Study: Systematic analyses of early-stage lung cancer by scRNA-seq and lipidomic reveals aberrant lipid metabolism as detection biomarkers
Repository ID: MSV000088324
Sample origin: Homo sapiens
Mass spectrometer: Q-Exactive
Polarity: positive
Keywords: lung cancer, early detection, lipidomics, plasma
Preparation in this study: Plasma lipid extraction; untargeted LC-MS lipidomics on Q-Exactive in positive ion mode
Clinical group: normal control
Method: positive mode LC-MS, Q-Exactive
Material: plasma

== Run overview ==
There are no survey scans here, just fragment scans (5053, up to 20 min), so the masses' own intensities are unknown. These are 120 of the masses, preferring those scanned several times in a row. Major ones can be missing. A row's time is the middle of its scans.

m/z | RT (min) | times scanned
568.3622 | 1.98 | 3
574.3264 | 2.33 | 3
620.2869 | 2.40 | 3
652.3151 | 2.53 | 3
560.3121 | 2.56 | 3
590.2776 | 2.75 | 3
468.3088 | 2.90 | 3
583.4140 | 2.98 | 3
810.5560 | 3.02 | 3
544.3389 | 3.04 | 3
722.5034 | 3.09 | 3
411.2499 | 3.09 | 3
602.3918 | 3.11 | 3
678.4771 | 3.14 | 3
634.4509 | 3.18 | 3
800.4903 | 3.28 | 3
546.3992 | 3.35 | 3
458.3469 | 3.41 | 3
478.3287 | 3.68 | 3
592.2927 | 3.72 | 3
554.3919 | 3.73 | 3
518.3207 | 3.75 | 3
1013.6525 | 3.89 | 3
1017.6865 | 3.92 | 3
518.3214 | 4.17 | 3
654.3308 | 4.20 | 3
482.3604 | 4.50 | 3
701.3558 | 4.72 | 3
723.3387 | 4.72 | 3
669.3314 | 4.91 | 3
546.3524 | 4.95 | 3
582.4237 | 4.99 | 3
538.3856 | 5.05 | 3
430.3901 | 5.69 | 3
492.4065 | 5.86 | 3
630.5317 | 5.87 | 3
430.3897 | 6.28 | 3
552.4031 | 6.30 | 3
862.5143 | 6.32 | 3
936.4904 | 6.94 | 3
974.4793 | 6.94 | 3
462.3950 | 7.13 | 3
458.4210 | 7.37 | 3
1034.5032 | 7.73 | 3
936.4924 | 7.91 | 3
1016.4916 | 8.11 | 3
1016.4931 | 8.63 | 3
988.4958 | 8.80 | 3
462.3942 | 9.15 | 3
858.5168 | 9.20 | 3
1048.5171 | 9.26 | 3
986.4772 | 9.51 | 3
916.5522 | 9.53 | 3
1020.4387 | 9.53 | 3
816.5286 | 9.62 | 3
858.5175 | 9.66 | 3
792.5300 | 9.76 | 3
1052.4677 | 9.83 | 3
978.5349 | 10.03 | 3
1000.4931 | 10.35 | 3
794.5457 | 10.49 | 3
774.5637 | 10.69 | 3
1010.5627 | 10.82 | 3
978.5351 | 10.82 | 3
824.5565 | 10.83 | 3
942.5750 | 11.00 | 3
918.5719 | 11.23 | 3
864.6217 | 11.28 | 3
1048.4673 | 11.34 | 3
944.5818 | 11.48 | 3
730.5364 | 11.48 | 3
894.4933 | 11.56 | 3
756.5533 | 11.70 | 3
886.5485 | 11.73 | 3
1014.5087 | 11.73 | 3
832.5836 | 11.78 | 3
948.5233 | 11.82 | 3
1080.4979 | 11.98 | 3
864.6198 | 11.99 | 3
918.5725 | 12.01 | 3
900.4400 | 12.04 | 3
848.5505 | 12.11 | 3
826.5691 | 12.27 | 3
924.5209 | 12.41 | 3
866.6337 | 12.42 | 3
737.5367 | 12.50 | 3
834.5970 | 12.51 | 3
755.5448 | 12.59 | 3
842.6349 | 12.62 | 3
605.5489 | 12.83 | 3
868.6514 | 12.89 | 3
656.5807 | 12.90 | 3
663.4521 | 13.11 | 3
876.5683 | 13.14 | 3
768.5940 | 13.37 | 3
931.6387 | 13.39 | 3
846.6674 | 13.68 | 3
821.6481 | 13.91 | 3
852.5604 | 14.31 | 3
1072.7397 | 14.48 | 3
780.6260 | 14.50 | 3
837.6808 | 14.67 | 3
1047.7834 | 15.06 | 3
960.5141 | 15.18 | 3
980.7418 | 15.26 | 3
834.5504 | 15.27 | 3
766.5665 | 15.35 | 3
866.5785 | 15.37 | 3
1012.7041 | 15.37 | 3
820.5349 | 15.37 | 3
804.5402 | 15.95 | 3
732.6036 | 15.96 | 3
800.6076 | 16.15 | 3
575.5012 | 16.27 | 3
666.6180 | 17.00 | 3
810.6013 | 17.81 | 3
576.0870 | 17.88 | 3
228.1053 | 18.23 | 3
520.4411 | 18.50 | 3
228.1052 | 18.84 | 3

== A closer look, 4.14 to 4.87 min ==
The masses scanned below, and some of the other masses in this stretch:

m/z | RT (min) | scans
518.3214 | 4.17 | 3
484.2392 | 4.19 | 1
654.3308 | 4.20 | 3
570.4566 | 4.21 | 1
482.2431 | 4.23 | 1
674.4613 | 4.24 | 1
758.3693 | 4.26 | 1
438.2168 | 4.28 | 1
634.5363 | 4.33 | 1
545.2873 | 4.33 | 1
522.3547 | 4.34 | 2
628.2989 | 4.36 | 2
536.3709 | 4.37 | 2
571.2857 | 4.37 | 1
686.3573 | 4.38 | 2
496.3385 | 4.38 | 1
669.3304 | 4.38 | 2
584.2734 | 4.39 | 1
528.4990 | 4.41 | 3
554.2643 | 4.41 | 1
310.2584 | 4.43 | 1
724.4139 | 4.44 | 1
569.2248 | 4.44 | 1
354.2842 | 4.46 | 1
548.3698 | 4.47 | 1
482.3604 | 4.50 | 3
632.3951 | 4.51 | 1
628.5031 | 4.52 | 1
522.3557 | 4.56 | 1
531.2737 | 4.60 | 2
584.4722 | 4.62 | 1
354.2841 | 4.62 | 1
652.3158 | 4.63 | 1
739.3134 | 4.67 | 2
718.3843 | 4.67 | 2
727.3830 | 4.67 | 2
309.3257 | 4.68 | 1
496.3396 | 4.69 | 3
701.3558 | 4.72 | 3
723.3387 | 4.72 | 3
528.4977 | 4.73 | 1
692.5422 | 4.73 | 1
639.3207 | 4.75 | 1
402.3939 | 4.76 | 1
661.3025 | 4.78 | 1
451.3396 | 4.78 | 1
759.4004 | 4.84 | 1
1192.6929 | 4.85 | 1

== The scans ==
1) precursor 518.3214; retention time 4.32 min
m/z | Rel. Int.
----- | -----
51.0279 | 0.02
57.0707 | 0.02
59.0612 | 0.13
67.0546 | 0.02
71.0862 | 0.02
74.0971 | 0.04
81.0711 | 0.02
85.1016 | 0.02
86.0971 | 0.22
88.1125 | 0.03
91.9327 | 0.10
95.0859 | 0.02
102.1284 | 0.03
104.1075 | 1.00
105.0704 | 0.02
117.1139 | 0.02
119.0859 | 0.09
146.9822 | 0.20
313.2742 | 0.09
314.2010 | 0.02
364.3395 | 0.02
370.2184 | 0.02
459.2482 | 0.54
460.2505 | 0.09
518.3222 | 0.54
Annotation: C24H50NO7P, seen as [M+Na]+: LPC 16:0. The spectrum gives chain length, not branching or attachment site.
Assigned peaks: 57.0707: C4H9+; 71.0862: C5H11+; 86.0971: C5H12N+; 95.0859: C7H11+; 104.1075: C5H14NO+; 146.9822: C2H5NaO4P+; 313.2742: C19H37O3+; 459.2482: C21H41NaO7P+ (C3H9N lost); 518.3222: C24H50NNaO7P+ precursor

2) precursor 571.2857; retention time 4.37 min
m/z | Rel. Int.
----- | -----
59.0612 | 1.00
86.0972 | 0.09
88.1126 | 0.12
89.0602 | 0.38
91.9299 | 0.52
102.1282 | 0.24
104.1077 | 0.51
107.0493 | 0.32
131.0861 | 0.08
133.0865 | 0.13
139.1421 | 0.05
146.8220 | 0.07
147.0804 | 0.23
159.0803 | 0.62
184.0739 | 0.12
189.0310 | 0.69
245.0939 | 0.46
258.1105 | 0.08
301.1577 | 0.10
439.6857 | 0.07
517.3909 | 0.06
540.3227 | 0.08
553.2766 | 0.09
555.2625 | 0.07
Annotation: Candidate ion formulas, none certain: C27H43N2O11+, score 0.20. Low-mass fragments fit 131.0861 C10H11+, 104.1077 C5H14NO+, 102.1282 C6H16N+, 89.0602 C4H9O2+, 88.1126 C5H14N+, 86.0972 C5H12N+, 59.0612 C2H7N2+. Often a marker: 104.1077 (choline), 89.0602 (polyethylene glycol unit); isomers are possible.

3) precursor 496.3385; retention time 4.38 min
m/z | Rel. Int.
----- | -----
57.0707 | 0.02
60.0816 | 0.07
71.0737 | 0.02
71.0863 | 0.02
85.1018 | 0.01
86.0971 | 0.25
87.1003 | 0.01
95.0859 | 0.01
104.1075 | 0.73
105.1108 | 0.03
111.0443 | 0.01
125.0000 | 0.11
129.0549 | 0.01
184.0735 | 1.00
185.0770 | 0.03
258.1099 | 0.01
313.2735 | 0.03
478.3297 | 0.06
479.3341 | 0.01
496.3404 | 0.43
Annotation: lysophosphatidylcholine; LPC 16:0; C24H50NO7P; [M+H]+. The spectrum gives chain length, not branching or attachment site.
Assigned peaks: 60.0816: C3H10N+; 86.0971: C5H12N+; 104.1075: C5H14NO+; 125.0000: C2H6O4P+; 478.3297: C24H49NO6P+ (H2O lost); 496.3404: C24H51NO7P+ precursor

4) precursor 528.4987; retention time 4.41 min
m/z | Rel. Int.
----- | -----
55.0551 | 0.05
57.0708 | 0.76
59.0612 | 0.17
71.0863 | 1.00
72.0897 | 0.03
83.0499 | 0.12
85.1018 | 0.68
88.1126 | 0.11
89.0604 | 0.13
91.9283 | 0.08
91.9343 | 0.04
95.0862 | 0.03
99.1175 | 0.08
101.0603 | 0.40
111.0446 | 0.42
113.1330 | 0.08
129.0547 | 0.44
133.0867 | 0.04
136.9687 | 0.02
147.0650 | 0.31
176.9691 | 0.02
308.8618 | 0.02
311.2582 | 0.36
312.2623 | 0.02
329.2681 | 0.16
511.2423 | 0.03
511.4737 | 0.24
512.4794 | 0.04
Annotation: The ion is C32H66NO4+. Class: Fatty Acyls.
Assigned peaks: 55.0551: C4H7+; 57.0708: C4H9+; 71.0863: C5H11+; 83.0499: C5H7O+; 85.1018: C6H13+; 99.1175: C7H15+; 101.0603: C5H9O2+; 111.0446: C6H7O2+; 113.1330: C8H17+; 129.0547: C6H9O3+; 147.0650: C6H11O4+; 329.2681: C19H37O4+; 511.4737: C32H63O4+ (NH3 lost)

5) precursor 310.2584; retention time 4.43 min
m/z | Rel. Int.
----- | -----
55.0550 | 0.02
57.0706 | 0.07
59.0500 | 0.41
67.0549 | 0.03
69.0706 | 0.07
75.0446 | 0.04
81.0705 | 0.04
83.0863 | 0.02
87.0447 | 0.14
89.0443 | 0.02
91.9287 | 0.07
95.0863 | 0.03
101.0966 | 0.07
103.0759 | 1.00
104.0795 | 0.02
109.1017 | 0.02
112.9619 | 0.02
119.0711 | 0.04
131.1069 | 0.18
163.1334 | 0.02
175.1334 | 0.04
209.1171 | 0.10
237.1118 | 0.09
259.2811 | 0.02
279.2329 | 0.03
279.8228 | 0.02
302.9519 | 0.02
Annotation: Ion C15H36NO5+, likely [M+NH4]+ of C15H32O5; structure open. Class: Organooxygen compounds.
Assigned peaks: 57.0706: C4H9+; 59.0500: C3H7O+; 69.0706: C5H9+; 87.0447: C4H7O2+; 101.0966: C6H13O+; 103.0759: C5H11O2+; 131.1069: C7H15O2+
Candidates for C15H32O5 [M+NH4]+, with the chance of each: CCCCOCCOCCOCOCCOCCCC (in silico): 0.19; other: 0.81

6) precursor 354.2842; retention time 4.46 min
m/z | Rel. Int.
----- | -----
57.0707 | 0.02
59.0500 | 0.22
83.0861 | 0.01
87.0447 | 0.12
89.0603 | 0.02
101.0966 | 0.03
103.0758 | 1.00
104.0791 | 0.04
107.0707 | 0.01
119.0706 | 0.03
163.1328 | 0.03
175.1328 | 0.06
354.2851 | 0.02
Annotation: Ion C17H40NO6+, likely [M+NH4]+ of C17H36O6; structure open.
Assigned peaks: 59.0500: C3H7O+; 87.0447: C4H7O2+; 103.0758: C5H11O2+; 175.1328: C9H19O3+; 354.2851: C17H40NO6+ precursor
Candidates for C17H36O6 [M+NH4]+, with the chance of each: CCCCOCCOCCOCOCCOCCOCCCC: 0.42; other: 0.58

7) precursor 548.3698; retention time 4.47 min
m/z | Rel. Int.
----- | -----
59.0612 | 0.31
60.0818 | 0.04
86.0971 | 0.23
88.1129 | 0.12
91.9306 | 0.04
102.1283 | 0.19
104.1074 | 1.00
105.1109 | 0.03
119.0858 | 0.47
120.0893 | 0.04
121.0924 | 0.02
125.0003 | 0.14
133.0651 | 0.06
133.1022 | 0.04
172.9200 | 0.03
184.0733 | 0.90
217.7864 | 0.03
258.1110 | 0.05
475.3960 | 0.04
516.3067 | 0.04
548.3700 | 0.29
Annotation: Lipid: LPC 20:2 (C28H54NO7P, [M+H]+). Double-bond position and branching are not determined.
Assigned peaks: 60.0818: C3H10N+; 86.0971: C5H12N+; 88.1129: C5H14N+; 102.1283: C6H16N+; 104.1074: C5H14NO+; 119.0858: C9H11+; 125.0003: C2H6O4P+; 133.0651: C9H9O+; 133.1022: C10H13+; 258.1110: C8H21NO6P+; 548.3700: C28H55NO7P+ precursor

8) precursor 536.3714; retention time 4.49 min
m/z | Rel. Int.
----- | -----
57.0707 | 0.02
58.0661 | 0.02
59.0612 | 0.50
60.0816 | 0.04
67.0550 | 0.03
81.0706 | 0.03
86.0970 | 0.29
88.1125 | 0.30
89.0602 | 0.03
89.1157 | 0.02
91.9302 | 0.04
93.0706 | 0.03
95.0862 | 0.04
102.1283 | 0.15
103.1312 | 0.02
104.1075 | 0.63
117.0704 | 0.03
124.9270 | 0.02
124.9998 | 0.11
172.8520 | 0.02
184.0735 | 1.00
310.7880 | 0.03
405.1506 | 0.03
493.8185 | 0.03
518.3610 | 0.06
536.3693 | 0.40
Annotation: Fragments are those of a lysophosphatidylcholine. Mass fits LPC 19:1, C27H54NO7P, as [M+H]+.
Assigned peaks: 60.0816: C3H10N+; 86.0970: C5H12N+; 88.1125: C5H14N+; 102.1283: C6H16N+; 104.1075: C5H14NO+; 124.9998: C2H6O4P+; 518.3610: C27H53NO6P+ (H2O lost); 536.3693: C27H55NO7P+ precursor

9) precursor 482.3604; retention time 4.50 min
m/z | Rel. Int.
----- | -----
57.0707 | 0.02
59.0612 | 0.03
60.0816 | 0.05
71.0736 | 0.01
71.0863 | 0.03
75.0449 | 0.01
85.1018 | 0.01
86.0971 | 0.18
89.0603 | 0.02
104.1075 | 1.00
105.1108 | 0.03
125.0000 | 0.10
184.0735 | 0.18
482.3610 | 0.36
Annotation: [M+H]+ of LPC O-16:0, C24H52NO6P; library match, given at the level the spectrum supports. Branching and the place of the chain on the backbone are not determined.
Assigned peaks: 57.0707: C4H9+; 60.0816: C3H10N+; 71.0863: C5H11+; 75.0449: C3H7O2+; 85.1018: C6H13+; 86.0971: C5H12N+; 104.1075: C5H14NO+; 125.0000: C2H6O4P+; 482.3610: C24H53NO6P+ precursor

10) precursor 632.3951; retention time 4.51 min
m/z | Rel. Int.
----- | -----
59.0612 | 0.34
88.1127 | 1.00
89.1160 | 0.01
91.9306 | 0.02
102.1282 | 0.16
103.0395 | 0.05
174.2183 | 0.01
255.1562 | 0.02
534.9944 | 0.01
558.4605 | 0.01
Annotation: Low-mass fragments fit 102.1282 C6H16N+, 88.1127 C5H14N+, 59.0612 C2H7N2+.

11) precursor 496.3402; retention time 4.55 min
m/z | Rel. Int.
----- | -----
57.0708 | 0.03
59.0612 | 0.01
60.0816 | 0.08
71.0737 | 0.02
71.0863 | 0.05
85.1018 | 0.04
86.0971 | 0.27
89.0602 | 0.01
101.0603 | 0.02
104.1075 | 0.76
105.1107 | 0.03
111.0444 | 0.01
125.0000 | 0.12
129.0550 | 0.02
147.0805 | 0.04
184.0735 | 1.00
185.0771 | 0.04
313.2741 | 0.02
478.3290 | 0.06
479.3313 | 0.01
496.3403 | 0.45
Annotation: Lipid: LPC 16:0 (C24H50NO7P, [M+H]+).
Assigned peaks: 60.0816: C3H10N+; 71.0863: C5H11+; 86.0971: C5H12N+; 104.1075: C5H14NO+; 125.0000: C2H6O4P+; 478.3290: C24H49NO6P+ (H2O lost); 496.3403: C24H51NO7P+ precursor

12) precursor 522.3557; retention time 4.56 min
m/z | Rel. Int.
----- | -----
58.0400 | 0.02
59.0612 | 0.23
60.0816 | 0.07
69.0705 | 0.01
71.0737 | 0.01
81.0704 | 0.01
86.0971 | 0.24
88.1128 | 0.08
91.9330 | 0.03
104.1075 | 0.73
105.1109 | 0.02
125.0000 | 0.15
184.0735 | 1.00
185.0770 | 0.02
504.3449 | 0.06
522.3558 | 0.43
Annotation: Level 3: LPC 18:1 | C26H52NO7P | [M+H]+.
Assigned peaks: 60.0816: C3H10N+; 86.0971: C5H12N+; 88.1128: C5H14N+; 104.1075: C5H14NO+; 125.0000: C2H6O4P+; 504.3449: C26H51NO6P+ (H2O lost); 522.3558: C26H53NO7P+ precursor

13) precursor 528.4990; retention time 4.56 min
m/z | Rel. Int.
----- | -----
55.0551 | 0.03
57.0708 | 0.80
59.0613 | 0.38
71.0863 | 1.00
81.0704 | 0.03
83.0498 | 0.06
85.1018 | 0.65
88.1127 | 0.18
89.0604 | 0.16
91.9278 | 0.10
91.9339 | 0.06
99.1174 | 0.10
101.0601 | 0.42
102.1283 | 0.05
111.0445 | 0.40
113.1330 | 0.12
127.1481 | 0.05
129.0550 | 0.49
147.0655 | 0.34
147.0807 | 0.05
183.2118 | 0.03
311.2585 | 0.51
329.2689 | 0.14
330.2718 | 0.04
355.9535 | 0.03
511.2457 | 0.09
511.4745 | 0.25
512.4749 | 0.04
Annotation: The ion is C32H66NO4+.
Assigned peaks: 57.0708: C4H9+; 71.0863: C5H11+; 83.0498: C5H7O+; 85.1018: C6H13+; 99.1174: C7H15+; 101.0601: C5H9O2+; 111.0445: C6H7O2+; 113.1330: C8H17+; 127.1481: C9H19+; 129.0550: C6H9O3+; 147.0655: C6H11O4+; 147.0807: C10H11O+; 329.2689: C19H37O4+; 511.4745: C32H63O4+ (NH3 lost)

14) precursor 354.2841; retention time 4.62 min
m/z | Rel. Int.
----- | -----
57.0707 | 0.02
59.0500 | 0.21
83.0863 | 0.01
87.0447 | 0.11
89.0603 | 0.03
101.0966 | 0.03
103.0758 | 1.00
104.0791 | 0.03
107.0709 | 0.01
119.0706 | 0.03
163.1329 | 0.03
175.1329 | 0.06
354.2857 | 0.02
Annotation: Ion C17H40NO6+, likely [M+NH4]+ of C17H36O6; structure open.
Assigned peaks: 59.0500: C3H7O+; 87.0447: C4H7O2+; 103.0758: C5H11O2+; 175.1329: C9H19O3+; 354.2857: C17H40NO6+ precursor
Candidates for C17H36O6 [M+NH4]+, with the chance of each: CCCCOCCOCCOCOCCOCCOCCCC: 0.42; other: 0.58

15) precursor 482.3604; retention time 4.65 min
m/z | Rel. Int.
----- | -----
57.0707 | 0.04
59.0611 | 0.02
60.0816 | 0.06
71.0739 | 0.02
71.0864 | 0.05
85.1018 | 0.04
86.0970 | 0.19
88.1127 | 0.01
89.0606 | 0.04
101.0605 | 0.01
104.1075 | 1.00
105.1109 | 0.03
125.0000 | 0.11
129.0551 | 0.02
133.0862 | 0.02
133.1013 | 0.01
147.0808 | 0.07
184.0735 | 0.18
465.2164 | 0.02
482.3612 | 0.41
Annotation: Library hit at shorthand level: LPC O-16:0 | C24H52NO6P | [M+H]+. The spectrum gives chain length, not branching or attachment site.
Assigned peaks: 57.0707: C4H9+; 60.0816: C3H10N+; 71.0864: C5H11+; 85.1018: C6H13+; 86.0970: C5H12N+; 104.1075: C5H14NO+; 125.0000: C2H6O4P+; 482.3612: C24H53NO6P+ precursor

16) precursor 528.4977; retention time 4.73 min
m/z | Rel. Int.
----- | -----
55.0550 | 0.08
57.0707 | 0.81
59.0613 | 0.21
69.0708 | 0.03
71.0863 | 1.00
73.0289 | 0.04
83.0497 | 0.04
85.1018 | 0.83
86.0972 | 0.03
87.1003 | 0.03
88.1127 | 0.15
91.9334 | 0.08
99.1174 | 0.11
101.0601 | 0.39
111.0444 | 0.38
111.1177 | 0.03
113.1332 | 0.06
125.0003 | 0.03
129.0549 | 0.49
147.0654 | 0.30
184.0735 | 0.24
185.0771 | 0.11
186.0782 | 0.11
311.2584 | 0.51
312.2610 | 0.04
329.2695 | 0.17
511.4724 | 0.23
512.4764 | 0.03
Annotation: The ion is C32H66NO4+.
Assigned peaks: 55.0550: C4H7+; 57.0707: C4H9+; 71.0863: C5H11+; 73.0289: C3H5O2+; 83.0497: C5H7O+; 85.1018: C6H13+; 99.1174: C7H15+; 101.0601: C5H9O2+; 111.0444: C6H7O2+; 113.1332: C8H17+; 129.0549: C6H9O3+; 147.0654: C6H11O4+; 329.2695: C19H37O4+; 511.4724: C32H63O4+ (NH3 lost)

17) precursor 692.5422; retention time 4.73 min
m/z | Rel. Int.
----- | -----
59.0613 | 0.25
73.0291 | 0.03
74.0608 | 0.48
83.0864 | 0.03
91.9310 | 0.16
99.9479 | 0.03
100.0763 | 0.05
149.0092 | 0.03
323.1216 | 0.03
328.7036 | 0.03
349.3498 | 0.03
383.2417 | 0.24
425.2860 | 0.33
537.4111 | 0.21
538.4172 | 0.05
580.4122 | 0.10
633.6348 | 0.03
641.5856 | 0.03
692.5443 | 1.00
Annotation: Low-mass fragments fit 83.0864 C6H11+, 74.0608 C3H8NO+, 73.0291 C3H5O2+, 59.0613 C2H7N2+.

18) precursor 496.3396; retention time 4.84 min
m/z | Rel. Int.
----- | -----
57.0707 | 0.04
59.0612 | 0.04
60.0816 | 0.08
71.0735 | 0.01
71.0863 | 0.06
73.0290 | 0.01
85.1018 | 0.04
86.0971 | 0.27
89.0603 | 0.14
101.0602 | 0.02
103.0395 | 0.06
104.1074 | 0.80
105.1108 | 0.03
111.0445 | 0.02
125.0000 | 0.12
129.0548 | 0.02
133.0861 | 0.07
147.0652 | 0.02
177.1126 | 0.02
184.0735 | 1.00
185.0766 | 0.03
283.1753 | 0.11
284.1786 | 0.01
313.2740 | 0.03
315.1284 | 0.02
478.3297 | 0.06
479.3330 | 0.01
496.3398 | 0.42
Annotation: Fragments are those of a lysophosphatidylcholine. Mass fits LPC 16:0, C24H50NO7P, as [M+H]+. Branching and the place of the chain on the backbone are not determined.
Assigned peaks: 57.0707: C4H9+; 60.0816: C3H10N+; 71.0863: C5H11+; 85.1018: C6H13+; 86.0971: C5H12N+; 103.0395: C4H7O3+; 104.1074: C5H14NO+; 125.0000: C2H6O4P+; 478.3297: C24H49NO6P+ (H2O lost); 496.3398: C24H51NO7P+ precursor

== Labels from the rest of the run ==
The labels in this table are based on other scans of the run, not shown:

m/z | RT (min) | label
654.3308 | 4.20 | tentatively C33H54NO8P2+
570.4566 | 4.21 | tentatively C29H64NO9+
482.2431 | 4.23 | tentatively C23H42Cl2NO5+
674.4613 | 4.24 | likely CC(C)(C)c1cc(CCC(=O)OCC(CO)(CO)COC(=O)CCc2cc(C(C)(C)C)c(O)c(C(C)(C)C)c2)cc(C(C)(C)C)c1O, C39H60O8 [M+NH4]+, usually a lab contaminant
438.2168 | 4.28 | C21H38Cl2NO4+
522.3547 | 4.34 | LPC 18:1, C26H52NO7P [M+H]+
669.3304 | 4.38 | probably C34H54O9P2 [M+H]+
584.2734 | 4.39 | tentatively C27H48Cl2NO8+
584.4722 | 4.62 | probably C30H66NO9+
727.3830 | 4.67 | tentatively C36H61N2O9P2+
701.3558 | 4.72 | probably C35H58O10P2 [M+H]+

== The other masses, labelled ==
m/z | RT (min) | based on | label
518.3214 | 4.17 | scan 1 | putatively LPC 16:0, C24H50NO7P [M+Na]+
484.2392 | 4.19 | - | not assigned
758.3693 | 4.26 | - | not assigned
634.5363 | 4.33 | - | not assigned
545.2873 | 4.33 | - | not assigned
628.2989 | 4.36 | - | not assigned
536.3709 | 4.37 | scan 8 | LPC 19:1, C27H54NO7P [M+H]+
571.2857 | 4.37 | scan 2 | not assigned
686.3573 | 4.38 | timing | probably [M+NH4]+ of the molecule that gives 669.3304 (C34H54O9P2)
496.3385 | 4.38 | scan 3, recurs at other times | LPC 16:0, C24H50NO7P [M+H]+ (perhaps background, or a peak's tail)
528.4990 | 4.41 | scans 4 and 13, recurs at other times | C32H66NO4+ (perhaps background, or a peak's tail)
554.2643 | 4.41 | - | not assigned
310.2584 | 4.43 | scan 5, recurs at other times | probably C15H32O5 [M+NH4]+ (perhaps background, or a peak's tail)
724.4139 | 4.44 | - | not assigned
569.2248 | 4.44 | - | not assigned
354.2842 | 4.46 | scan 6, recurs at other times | probably C17H36O6 [M+NH4]+ (perhaps background, or a peak's tail)
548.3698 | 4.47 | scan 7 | LPC 20:2, C28H54NO7P [M+H]+
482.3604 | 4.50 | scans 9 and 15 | putatively LPC O-16:0, C24H52NO6P [M+H]+
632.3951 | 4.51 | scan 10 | not assigned
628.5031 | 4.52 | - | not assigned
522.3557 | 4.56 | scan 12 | LPC 18:1, C26H52NO7P [M+H]+
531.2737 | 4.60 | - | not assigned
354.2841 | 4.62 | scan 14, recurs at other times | probably C17H36O6 [M+NH4]+ (perhaps background, or a peak's tail)
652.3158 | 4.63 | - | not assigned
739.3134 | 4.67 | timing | probably [M+K]+ of the molecule that gives 701.3558 (C35H58O10P2)
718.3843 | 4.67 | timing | probably [M+NH4]+ of the molecule that gives 701.3558 (C35H58O10P2)
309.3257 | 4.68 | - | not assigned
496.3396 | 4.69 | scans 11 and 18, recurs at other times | LPC 16:0, C24H50NO7P [M+H]+ (perhaps background, or a peak's tail)
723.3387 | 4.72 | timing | probably [M+Na]+ of the molecule that gives 701.3558 (C35H58O10P2)
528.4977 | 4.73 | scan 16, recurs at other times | C32H66NO4+ (perhaps background, or a peak's tail)
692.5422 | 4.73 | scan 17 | not assigned
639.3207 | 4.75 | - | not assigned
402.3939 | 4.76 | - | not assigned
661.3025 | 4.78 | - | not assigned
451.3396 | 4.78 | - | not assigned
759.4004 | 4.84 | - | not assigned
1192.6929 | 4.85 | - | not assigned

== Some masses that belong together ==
- At 4.38 min, 2 masses probably come from one molecule, C34H54O9P2: 669.3304 [M+H]+ and 686.3573 [M+NH4]+.
- At 4.72 min, 4 masses probably come from one molecule, C35H58O10P2: 701.3558 [M+H]+, 723.3387 [M+Na]+, 718.3843 [M+NH4]+ and 739.3134 [M+K]+.